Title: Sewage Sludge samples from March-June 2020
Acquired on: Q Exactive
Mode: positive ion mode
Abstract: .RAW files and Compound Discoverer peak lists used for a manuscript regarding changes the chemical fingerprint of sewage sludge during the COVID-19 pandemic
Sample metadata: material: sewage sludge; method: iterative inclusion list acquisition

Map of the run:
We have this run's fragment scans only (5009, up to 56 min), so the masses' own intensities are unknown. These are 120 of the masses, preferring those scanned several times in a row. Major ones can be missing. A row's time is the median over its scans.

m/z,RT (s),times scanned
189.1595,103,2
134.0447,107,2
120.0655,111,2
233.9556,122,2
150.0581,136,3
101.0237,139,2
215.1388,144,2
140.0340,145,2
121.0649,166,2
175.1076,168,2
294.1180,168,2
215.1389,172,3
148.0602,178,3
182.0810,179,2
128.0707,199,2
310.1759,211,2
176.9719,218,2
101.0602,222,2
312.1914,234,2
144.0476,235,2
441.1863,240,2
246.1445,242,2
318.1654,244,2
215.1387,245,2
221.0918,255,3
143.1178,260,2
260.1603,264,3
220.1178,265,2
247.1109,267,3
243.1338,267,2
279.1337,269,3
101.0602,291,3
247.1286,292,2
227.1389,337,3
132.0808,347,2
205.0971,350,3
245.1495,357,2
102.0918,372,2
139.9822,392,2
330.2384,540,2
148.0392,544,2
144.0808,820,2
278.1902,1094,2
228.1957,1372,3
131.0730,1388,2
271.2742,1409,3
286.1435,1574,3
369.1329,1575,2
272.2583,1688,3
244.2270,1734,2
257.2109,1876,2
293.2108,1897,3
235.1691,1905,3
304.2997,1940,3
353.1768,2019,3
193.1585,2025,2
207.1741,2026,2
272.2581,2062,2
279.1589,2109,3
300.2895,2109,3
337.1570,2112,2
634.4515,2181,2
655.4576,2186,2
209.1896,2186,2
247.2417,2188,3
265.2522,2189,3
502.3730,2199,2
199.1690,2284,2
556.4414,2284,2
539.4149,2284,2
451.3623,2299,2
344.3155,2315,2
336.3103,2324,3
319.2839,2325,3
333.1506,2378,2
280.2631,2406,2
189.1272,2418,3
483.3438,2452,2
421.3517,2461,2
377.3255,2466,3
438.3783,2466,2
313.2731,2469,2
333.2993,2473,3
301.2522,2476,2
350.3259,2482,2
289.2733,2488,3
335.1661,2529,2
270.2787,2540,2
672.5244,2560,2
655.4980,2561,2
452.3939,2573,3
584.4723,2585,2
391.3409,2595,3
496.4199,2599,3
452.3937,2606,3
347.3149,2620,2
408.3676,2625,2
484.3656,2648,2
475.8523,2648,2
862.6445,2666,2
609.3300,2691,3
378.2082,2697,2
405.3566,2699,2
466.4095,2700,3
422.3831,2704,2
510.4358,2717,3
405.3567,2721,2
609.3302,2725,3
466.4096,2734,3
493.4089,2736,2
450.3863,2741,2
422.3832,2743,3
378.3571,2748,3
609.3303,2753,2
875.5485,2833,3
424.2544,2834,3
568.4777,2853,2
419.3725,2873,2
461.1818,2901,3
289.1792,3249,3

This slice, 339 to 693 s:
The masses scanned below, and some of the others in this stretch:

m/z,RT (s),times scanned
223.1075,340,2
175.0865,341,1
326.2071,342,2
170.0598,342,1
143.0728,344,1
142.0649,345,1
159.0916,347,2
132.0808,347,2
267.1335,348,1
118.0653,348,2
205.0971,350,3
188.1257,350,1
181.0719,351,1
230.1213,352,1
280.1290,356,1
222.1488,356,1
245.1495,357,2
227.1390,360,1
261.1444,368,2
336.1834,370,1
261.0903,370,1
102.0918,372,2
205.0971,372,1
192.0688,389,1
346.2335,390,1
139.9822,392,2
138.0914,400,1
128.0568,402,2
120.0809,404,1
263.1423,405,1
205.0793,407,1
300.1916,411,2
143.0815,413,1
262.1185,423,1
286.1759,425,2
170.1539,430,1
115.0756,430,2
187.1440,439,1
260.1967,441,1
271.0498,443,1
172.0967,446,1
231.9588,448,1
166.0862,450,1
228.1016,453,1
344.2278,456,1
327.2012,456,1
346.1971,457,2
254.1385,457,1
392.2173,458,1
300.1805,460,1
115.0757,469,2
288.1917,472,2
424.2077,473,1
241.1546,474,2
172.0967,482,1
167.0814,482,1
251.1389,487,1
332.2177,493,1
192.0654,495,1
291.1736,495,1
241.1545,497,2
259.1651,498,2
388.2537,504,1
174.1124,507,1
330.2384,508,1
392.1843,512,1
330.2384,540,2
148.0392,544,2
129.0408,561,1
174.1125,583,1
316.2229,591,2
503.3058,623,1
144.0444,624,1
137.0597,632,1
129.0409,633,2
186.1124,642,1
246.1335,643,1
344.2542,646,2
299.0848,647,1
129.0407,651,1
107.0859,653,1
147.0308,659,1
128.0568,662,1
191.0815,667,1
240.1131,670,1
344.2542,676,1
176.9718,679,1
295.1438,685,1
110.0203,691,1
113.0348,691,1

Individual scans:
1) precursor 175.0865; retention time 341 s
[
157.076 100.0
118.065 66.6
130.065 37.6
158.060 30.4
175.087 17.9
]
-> C10H11N2O+; most likely C10H10N2O as [M+H]+. No structure assigned.
Assigned peaks:
- 118.065 = C8H8N+
- 130.065 = C9H8N+
- 157.076 = C10H9N2+
- 158.060 = C10H8NO+
- 175.087 = precursor
Structure candidates for C10H10N2O [M+H]+, most likely first:
- 2-amino-1-(1H-indol-3-yl)ethanone, NCC(=O)c1c[nH]c2ccccc12: 0.33
- not listed: 0.67

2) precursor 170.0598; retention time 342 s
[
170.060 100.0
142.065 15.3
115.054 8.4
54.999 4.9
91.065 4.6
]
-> Composition C11H8NO+; not identified further.
Assigned peaks:
- 115.054 = C9H7+
- 142.065 = C10H8N+
- 170.060 = precursor

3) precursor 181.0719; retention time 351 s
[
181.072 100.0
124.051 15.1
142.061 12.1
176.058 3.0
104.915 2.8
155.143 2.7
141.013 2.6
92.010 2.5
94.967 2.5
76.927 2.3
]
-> Tentatively Theophylline, Cn1c(=O)c2[nH]cnc2n(C)c1=O or a related isomer (C7H8N4O2, [M+H]+).
Assigned peaks:
- 124.051 = C5H6N3O+
- 142.061 = C5H8N3O2+
- 181.072 = precursor
Structure candidates for C7H8N4O2 [M+H]+, most likely first:
- Theophylline, Cn1c(=O)c2[nH]cnc2n(C)c1=O: 0.48
- 1,9-dimethyl-7H-purine-6,8-dione, Cn1cnc2c([nH]c(=O)n2C)c1=O: 0.13
- Paraxanthine, Cn1c(O)nc2ncn(C)c2c1=O: 0.08
- not listed: 0.31

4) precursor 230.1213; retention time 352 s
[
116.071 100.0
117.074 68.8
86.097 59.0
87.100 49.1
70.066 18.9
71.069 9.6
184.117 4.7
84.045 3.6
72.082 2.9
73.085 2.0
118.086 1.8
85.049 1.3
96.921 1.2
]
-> C10H17N2O4+; most likely C10H16N2O4 as [M+H]+. No structure assigned. Class: Carboxylic acids and derivatives. What was isolated is the M+1 isotope of that ion.

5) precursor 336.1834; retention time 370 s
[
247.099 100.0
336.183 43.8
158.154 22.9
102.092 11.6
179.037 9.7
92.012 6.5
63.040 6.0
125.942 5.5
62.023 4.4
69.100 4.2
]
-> Hydroxychloroquine, CCN(CCO)CCCC(C)Nc1ccnc2cc(Cl)ccc12; C18H26ClN3O, [M+H]+. No standard was run. Class: Quinolines and derivatives.
Assigned peaks:
- 102.092 = C5H12NO+ (*CN(CC)CCO)
- 158.154 = C9H20NO+ (*C(C)CCCN(CC)CCO)
- 179.037 = C9H8ClN2+ (*Nc1ccnc2cc(Cl)ccc12)
- 247.099 = C14H16ClN2+ (*CCCC(C)Nc1ccnc2cc(Cl)ccc12)
- 336.183 = precursor
Structure candidates for C18H26ClN3O [M+H]+, most likely first:
- Hydroxychloroquine, CCN(CCO)CCCC(C)Nc1ccnc2cc(Cl)ccc12: 0.96
- not listed: 0.04

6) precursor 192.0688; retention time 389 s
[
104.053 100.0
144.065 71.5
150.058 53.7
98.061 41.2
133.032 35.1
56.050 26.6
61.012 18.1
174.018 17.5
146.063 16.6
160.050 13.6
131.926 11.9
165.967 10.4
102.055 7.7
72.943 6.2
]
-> [M+H]+, C7H13NO3S, C(=O)(O)C(CCSC)N=C(C)O, N-acetyl-dl-methionine [level 2] Could also be CCCC(=O)NC(CS)C(=O)O. (Carboxylic acids and derivatives).
Assigned peaks:
- 56.050 = C3H6N+
- 61.012 = C2H5S+
- 98.061 = C5H8NO+
- 102.055 = C4H8NO2+
- 104.053 = C4H10NS+
- 133.032 = C5H9O2S+
- 144.065 = C6H10NO3+
- 146.063 = C6H12NOS+
- 150.058 = C5H12NO2S+

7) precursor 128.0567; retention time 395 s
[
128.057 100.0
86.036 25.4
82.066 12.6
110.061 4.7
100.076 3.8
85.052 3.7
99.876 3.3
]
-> C3H6N5O+; most likely C3H5N5O as [M+H]+. No structure assigned. Class: Triazines.
Structure candidates for C3H5N5O [M+H]+, most likely first:
- Ammeline, Nc1nc(N)nc(O)n1: 0.42
- not listed: 0.58

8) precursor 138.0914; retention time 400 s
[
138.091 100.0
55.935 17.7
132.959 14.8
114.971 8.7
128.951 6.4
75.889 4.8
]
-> Ion formula probably C8H12NO+. Another ion of the same compound would help confirm this.

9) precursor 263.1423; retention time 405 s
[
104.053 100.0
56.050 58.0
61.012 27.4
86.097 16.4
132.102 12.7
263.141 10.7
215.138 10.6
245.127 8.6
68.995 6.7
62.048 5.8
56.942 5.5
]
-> C11H23N2O3S+; most likely C11H22N2O3S as [M+H]+. No structure assigned. Class: Carboxylic acids and derivatives.
Assigned peaks:
- 56.050 = C3H6N+
- 61.012 = C2H5S+
- 86.097 = C5H12N+
- 104.053 = C4H10NS+
- 132.102 = C6H14NO2+
- 263.141 = precursor

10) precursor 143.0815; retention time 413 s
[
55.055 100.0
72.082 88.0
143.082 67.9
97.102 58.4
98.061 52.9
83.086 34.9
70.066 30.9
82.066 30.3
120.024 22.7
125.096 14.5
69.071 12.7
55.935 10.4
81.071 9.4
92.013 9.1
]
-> Composition C6H11N2O2+; not identified further.
Assigned peaks:
- 55.055 = C4H7+
- 69.071 = C5H9+
- 70.066 = C4H8N+
- 72.082 = C4H10N+
- 82.066 = C5H8N+
- 98.061 = C5H8NO+
- 143.082 = precursor

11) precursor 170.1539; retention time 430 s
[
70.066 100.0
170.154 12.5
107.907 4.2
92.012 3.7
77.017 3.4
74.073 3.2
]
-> C10H20NO+; most likely C10H19NO as [M+H]+. No structure assigned.
Assigned peaks:
- 70.066 = C4H8N+
- 170.154 = precursor

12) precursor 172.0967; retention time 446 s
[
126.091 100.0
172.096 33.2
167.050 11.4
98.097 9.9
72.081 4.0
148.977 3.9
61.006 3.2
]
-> Composition C8H14NO3+; not identified further.
Assigned peaks:
- 72.081 = C4H10N+
- 98.097 = C6H12N+
- 126.091 = C7H12NO+
- 172.096 = precursor

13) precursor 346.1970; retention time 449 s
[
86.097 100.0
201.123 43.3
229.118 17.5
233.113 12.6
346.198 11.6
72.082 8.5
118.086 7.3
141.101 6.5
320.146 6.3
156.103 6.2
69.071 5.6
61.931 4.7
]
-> Tentatively Leu-Asp-Val, CC(C)CC(N)C(=O)NC(CC(=O)O)C(=O)NC(C(=O)O)C(C)C or a related isomer (C15H27N3O6, [M+H]+).
Assigned peaks:
- 69.071 = C5H9+
- 72.082 = C4H10N+
- 86.097 = C5H12N+
- 118.086 = C5H12NO2+
- 156.103 = C8H14NO2+
- 229.118 = C10H17N2O4+
- 346.198 = precursor
Structure candidates for C15H27N3O6 [M+H]+, most likely first:
- Leu-Asp-Val, CC(C)CC(N)C(=O)NC(CC(=O)O)C(=O)NC(C(=O)O)C(C)C: 0.22
- Ile-Asp-Val, CCC(C)C(N)C(=O)NC(CC(=O)O)C(=O)NC(C(=O)O)C(C)C: 0.04
- not listed: 0.74

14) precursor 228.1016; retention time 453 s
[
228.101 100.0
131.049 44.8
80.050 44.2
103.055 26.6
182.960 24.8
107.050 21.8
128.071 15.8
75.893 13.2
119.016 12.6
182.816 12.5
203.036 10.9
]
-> Tentative formulas, best first: C14H14NO2+ 0.89. Assuming C14H14NO2+: fragment formulas: 131.049 C9H7O+, 128.071 C6H10NO2+, 107.050 C7H7O+, 103.055 C8H7+, 80.050 C5H6N+.

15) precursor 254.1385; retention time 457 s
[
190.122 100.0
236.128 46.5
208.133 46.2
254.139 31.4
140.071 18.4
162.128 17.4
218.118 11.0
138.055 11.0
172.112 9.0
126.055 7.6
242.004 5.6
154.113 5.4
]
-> C13H20NO4+; most likely C13H19NO4 as [M+H]+. No structure assigned.
Assigned peaks:
- 126.055 = C6H8NO2+
- 138.055 = C7H8NO2+
- 140.071 = C7H10NO2+
- 162.128 = C11H16N+
- 172.112 = C12H14N+
- 190.122 = C12H16NO+
- 208.133 = C12H18NO2+
- 218.118 = C13H16NO2+
- 236.128 = C13H18NO3+
- 254.139 = precursor

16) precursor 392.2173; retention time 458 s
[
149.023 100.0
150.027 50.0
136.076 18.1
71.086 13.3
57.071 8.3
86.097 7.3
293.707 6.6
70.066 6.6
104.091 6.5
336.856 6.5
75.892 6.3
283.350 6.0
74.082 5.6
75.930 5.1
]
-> C20H30N3O5+; most likely C20H29N3O5 as [M+H]+. No structure assigned. Class: Carboxylic acids and derivatives.
Assigned peaks:
- 57.071 = C4H9+
- 70.066 = C4H8N+
- 71.086 = C5H11+
- 86.097 = C5H12N+
- 136.076 = C8H10NO+
- 149.023 = C8H5O3+
Structure candidates for C20H29N3O5 [M+H]+, most likely first:
- Tyr-Ile-Pro, CCC(C)C(NC(=O)C(N)Cc1ccc(O)cc1)C(=O)N1CCCC1C(=O)O: 0.06
- Tyr-Leu-Pro, CC(C)CC(NC(=O)C(N)Cc1ccc(O)cc1)C(=O)N1CCCC1C(=O)O: 0.06
- not listed: 0.88

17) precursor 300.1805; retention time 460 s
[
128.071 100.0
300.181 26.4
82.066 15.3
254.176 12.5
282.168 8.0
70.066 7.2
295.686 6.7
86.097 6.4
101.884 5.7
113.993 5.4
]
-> Composition C15H26NO5+; not identified further.
Assigned peaks:
- 70.066 = C4H8N+
- 82.066 = C5H8N+
- 86.097 = C5H12N+
- 128.071 = C6H10NO2+
- 254.176 = C14H24NO3+
- 300.181 = precursor

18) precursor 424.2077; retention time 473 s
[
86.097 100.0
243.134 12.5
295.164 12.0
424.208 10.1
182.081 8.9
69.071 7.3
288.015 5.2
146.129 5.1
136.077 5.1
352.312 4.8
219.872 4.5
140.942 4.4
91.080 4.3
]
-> C20H30N3O7+; most likely C20H29N3O7 as [M+H]+. No structure assigned.
Assigned peaks:
- 69.071 = C5H9+
- 86.097 = C5H12N+
- 146.129 = C6H16N3O+
- 182.081 = C9H12NO3+
- 243.134 = C11H19N2O4+
- 424.208 = precursor

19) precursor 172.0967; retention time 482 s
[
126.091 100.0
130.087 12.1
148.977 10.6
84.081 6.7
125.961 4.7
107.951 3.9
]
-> C8H14NO3+; most likely C8H13NO3 as [M+H]+. No structure assigned. Class: Carboxylic acids and derivatives.
Assigned peaks:
- 84.081 = C5H10N+
- 126.091 = C7H12NO+
- 130.087 = C6H12NO2+

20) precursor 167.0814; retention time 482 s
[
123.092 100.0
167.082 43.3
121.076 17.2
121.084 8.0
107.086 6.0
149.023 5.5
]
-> C8H11N2O2+; most likely C8H10N2O2 as [M+H]+. No structure assigned. Class: Diazines.
Assigned peaks:
- 121.076 = C7H9N2+
- 123.092 = C7H11N2+
- 167.082 = precursor

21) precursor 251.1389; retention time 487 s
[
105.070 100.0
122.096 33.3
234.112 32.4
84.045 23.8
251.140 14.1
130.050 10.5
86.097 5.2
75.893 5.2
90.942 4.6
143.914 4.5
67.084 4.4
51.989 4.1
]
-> C13H19N2O3+; most likely C13H18N2O3 as [M+H]+. No structure assigned. Class: Carboxylic acids and derivatives.
Assigned peaks:
- 84.045 = C4H6NO+
- 86.097 = C5H12N+
- 105.070 = C8H9+
- 122.096 = C8H12N+
- 130.050 = C5H8NO3+
- 251.140 = precursor
Structure candidates for C13H18N2O3 [M+H]+, most likely first:
- 2-amino-5-oxo-5-(2-phenylethylamino)pentanoic acid, NC(CCC(=O)NCCc1ccccc1)C(=O)O (in silico): 0.23
- not listed: 0.77

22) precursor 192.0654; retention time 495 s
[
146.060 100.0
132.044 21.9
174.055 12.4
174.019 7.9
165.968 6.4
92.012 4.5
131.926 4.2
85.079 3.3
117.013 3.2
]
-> C10H10NO3+; most likely C10H9NO3 as [M+H]+. No structure assigned.
Assigned peaks:
- 132.044 = C8H6NO+
- 146.060 = C9H8NO+
- 174.055 = C10H8NO2+
Structure candidates for C10H9NO3 [M+H]+, most likely first:
- (2-oxo-2,3-dihydro-1H-indol-3-yl)acetic acid, O=C(O)CC1C(O)=Nc2ccccc21: 0.26
- 5-hydroxyindole-3-acetic acid, O=C(O)Cc1c[nH]c2ccc(O)cc12: 0.04
- not listed: 0.70

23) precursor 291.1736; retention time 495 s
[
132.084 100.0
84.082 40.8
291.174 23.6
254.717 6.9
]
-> C13H27N2O3S+; most likely C13H26N2O3S as [M+H]+. No structure assigned. Class: Carboxylic acids and derivatives. A better scan would help confirm this.
Assigned peaks:
- 84.082 = C5H10N+
- 132.084 = C6H14NS+
- 291.174 = precursor

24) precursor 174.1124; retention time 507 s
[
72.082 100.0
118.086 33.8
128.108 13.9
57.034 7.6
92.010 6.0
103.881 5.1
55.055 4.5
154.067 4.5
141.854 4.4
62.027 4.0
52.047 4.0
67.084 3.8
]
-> C8H16NO3+; most likely C8H15NO3 as [M+H]+. No structure assigned. Class: Carboxylic acids and derivatives.
Assigned peaks:
- 55.055 = C4H7+
- 57.034 = C3H5O+
- 72.082 = C4H10N+
- 118.086 = C5H12NO2+
- 128.108 = C7H14NO+

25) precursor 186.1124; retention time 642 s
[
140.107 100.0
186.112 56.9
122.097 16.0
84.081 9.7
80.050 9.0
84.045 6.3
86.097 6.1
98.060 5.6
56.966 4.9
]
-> C9H16NO3+; most likely C9H15NO3 as [M+H]+. No structure assigned. Class: Carboxylic acids and derivatives.
Assigned peaks:
- 80.050 = C5H6N+
- 84.045 = C4H6NO+
- 84.081 = C5H10N+
- 86.097 = C5H12N+
- 98.060 = C5H8NO+
- 122.097 = C8H12N+
- 140.107 = C8H14NO+
- 186.112 = precursor

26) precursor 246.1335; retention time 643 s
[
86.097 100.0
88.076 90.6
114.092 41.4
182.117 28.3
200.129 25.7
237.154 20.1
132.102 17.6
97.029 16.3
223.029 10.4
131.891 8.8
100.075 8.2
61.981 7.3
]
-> C11H20NO5+; most likely C11H19NO5 as [M+H]+. No structure assigned. Class: Carboxylic acids and derivatives.
Assigned peaks:
- 86.097 = C5H12N+
- 88.076 = C4H10NO+
- 97.029 = C5H5O2+
- 100.075 = C5H10NO+
- 114.092 = C6H12NO+
- 132.102 = C6H14NO2+
- 200.129 = C10H18NO3+

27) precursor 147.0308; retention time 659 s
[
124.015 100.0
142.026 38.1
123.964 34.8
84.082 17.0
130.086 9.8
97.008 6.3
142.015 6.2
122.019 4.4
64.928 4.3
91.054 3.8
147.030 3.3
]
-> No confident match or formula.

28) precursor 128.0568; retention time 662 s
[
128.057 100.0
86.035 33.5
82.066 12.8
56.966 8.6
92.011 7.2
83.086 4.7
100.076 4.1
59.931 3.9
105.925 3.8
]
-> C3H6N5O+; most likely C3H5N5O as [M+H]+. No structure assigned.

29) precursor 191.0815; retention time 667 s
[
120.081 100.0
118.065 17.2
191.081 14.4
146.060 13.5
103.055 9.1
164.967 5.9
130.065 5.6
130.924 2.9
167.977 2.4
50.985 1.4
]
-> Composition C10H11N2O2+; not identified further.
Assigned peaks:
- 103.055 = C8H7+
- 118.065 = C8H8N+
- 120.081 = C8H10N+
- 130.065 = C9H8N+
- 146.060 = C9H8NO+
- 191.081 = precursor

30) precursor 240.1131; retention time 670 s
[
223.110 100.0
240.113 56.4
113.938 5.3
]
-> C14H14N3O+; most likely C14H13N3O as [M+H]+. No structure assigned. A better scan would help confirm this.
Assigned peaks:
- 223.110 = C14H13N3+•
- 240.113 = precursor

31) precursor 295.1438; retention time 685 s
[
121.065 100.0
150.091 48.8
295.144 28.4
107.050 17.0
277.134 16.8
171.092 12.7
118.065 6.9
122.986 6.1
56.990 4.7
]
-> C18H19N2O2+; most likely C18H18N2O2 as [M+H]+. No structure assigned.
Assigned peaks:
- 107.050 = C7H7O+
- 118.065 = C8H8N+
- 121.065 = C8H9O+
- 150.091 = C9H12NO+
- 171.092 = C11H11N2+
- 277.134 = C18H17N2O+
- 295.144 = precursor
Structure candidates for C18H18N2O2 [M+H]+, most likely first:
- O=C(CNCCc1ccc(O)cc1)c1c[nH]c2ccccc12 (in silico): 0.22
- not listed: 0.78

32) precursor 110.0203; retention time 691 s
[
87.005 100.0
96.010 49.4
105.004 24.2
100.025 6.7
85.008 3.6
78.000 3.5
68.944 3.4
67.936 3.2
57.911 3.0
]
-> Likely inorganic or metal-containing ion.

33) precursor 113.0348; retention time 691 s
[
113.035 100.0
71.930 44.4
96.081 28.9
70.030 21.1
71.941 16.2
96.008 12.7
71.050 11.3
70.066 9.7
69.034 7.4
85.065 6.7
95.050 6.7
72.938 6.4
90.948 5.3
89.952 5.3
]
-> Ion formula probably C4H5N2O2+.

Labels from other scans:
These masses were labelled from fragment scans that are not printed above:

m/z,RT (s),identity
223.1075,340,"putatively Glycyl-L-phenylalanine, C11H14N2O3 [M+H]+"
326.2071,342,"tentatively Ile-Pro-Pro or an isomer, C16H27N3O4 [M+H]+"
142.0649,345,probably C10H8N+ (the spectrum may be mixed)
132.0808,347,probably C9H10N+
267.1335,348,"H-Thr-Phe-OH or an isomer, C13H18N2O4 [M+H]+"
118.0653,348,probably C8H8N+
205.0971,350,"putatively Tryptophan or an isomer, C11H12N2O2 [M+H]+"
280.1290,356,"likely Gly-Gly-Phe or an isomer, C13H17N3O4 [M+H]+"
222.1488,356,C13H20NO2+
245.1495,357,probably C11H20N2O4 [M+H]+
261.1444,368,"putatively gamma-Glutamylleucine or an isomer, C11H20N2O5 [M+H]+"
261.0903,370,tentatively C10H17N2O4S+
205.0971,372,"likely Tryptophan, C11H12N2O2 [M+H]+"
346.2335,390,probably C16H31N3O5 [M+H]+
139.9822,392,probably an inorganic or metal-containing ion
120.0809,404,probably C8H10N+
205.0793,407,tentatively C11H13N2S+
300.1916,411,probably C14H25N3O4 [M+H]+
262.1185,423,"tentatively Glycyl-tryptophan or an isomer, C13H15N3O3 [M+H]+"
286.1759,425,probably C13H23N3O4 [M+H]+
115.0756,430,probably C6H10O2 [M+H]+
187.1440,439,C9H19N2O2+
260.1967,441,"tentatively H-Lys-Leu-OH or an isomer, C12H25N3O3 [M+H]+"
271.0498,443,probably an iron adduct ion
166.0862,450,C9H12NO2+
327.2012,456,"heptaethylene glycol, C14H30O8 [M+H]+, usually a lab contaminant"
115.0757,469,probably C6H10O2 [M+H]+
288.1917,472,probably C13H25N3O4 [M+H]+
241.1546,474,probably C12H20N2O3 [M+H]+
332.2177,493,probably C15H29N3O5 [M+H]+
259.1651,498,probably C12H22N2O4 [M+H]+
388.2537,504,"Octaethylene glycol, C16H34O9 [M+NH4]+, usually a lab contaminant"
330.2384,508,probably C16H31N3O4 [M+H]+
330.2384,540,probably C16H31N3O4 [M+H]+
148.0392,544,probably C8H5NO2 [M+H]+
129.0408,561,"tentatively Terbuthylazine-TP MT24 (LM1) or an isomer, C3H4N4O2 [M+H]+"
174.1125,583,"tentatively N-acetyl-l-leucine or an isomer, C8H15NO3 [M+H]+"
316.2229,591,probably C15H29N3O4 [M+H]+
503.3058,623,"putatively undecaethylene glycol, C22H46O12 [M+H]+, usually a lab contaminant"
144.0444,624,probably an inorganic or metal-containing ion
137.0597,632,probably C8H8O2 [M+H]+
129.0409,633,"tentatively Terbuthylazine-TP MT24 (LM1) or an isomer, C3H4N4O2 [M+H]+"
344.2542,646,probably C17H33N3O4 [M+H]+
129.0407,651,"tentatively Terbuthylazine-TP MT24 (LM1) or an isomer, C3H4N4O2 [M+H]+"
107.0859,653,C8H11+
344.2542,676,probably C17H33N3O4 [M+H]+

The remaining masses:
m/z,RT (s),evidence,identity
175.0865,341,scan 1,probably C10H10N2O [M+H]+
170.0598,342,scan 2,C11H8NO+
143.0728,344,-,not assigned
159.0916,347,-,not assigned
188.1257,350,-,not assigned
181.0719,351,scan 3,"tentatively Theophylline or an isomer, C7H8N4O2 [M+H]+"
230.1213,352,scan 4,perhaps an isotope peak of C10H17N2O4+
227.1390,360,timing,probably [M+H-H2O]+ of the molecule that gives 245.1495 (C11H20N2O4)
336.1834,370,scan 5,"Hydroxychloroquine, C18H26ClN3O [M+H]+"
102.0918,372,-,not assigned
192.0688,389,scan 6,"putatively N-acetyl-dl-methionine or an isomer, C7H13NO3S [M+H]+"
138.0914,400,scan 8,tentatively C8H12NO+
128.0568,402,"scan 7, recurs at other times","probably C3H5N5O [M+H]+ (perhaps background, or a peak's tail)"
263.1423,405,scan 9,probably C11H22N2O3S [M+H]+
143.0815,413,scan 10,C6H11N2O2+
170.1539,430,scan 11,probably C10H19NO [M+H]+
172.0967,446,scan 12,C8H14NO3+
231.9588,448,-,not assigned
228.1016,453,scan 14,not assigned
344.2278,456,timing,"probably [M+NH4]+ of the molecule that gives 327.2012 (heptaethylene glycol), usually a lab contaminant"
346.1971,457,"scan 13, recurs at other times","tentatively Leu-Asp-Val or an isomer, C15H27N3O6 [M+H]+ (perhaps background, or a peak's tail)"
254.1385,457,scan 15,probably C13H19NO4 [M+H]+
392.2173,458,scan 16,probably C20H29N3O5 [M+H]+
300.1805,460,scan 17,C15H26NO5+
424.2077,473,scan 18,probably C20H29N3O7 [M+H]+
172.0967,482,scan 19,probably C8H13NO3 [M+H]+
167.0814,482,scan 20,probably C8H10N2O2 [M+H]+
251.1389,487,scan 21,probably C13H18N2O3 [M+H]+
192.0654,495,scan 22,probably C10H9NO3 [M+H]+
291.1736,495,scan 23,probably C13H26N2O3S [M+H]+
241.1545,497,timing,probably [M+H-H2O]+ of the molecule that gives 259.1651 (C12H22N2O4)
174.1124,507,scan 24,probably C8H15NO3 [M+H]+
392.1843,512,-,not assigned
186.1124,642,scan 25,probably C9H15NO3 [M+H]+
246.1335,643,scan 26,probably C11H19NO5 [M+H]+
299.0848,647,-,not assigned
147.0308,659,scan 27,not assigned
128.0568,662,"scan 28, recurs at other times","probably C3H5N5O [M+H]+ (perhaps background, or a peak's tail)"
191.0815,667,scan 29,C10H11N2O2+
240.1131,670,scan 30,probably C14H13N3O [M+H]+
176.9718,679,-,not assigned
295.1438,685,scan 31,probably C18H18N2O2 [M+H]+
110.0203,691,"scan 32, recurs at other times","probably an inorganic or metal-containing ion (perhaps background, or a peak's tail)"
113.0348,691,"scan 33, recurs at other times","tentatively C4H5N2O2+ (perhaps background, or a peak's tail)"

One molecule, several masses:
- At 357 s, 2 masses probably come from one molecule, C11H20N2O4: 245.1495 [M+H]+ and 227.1390 [M+H-H2O]+.
- At 456 s, 2 masses probably come from one molecule, heptaethylene glycol (C14H30O8), usually a lab contaminant: 327.2012 [M+H]+ and 344.2278 [M+NH4]+.
- At 498 s, 2 masses probably come from one molecule, C12H22N2O4: 259.1651 [M+H]+ and 241.1545 [M+H-H2O]+.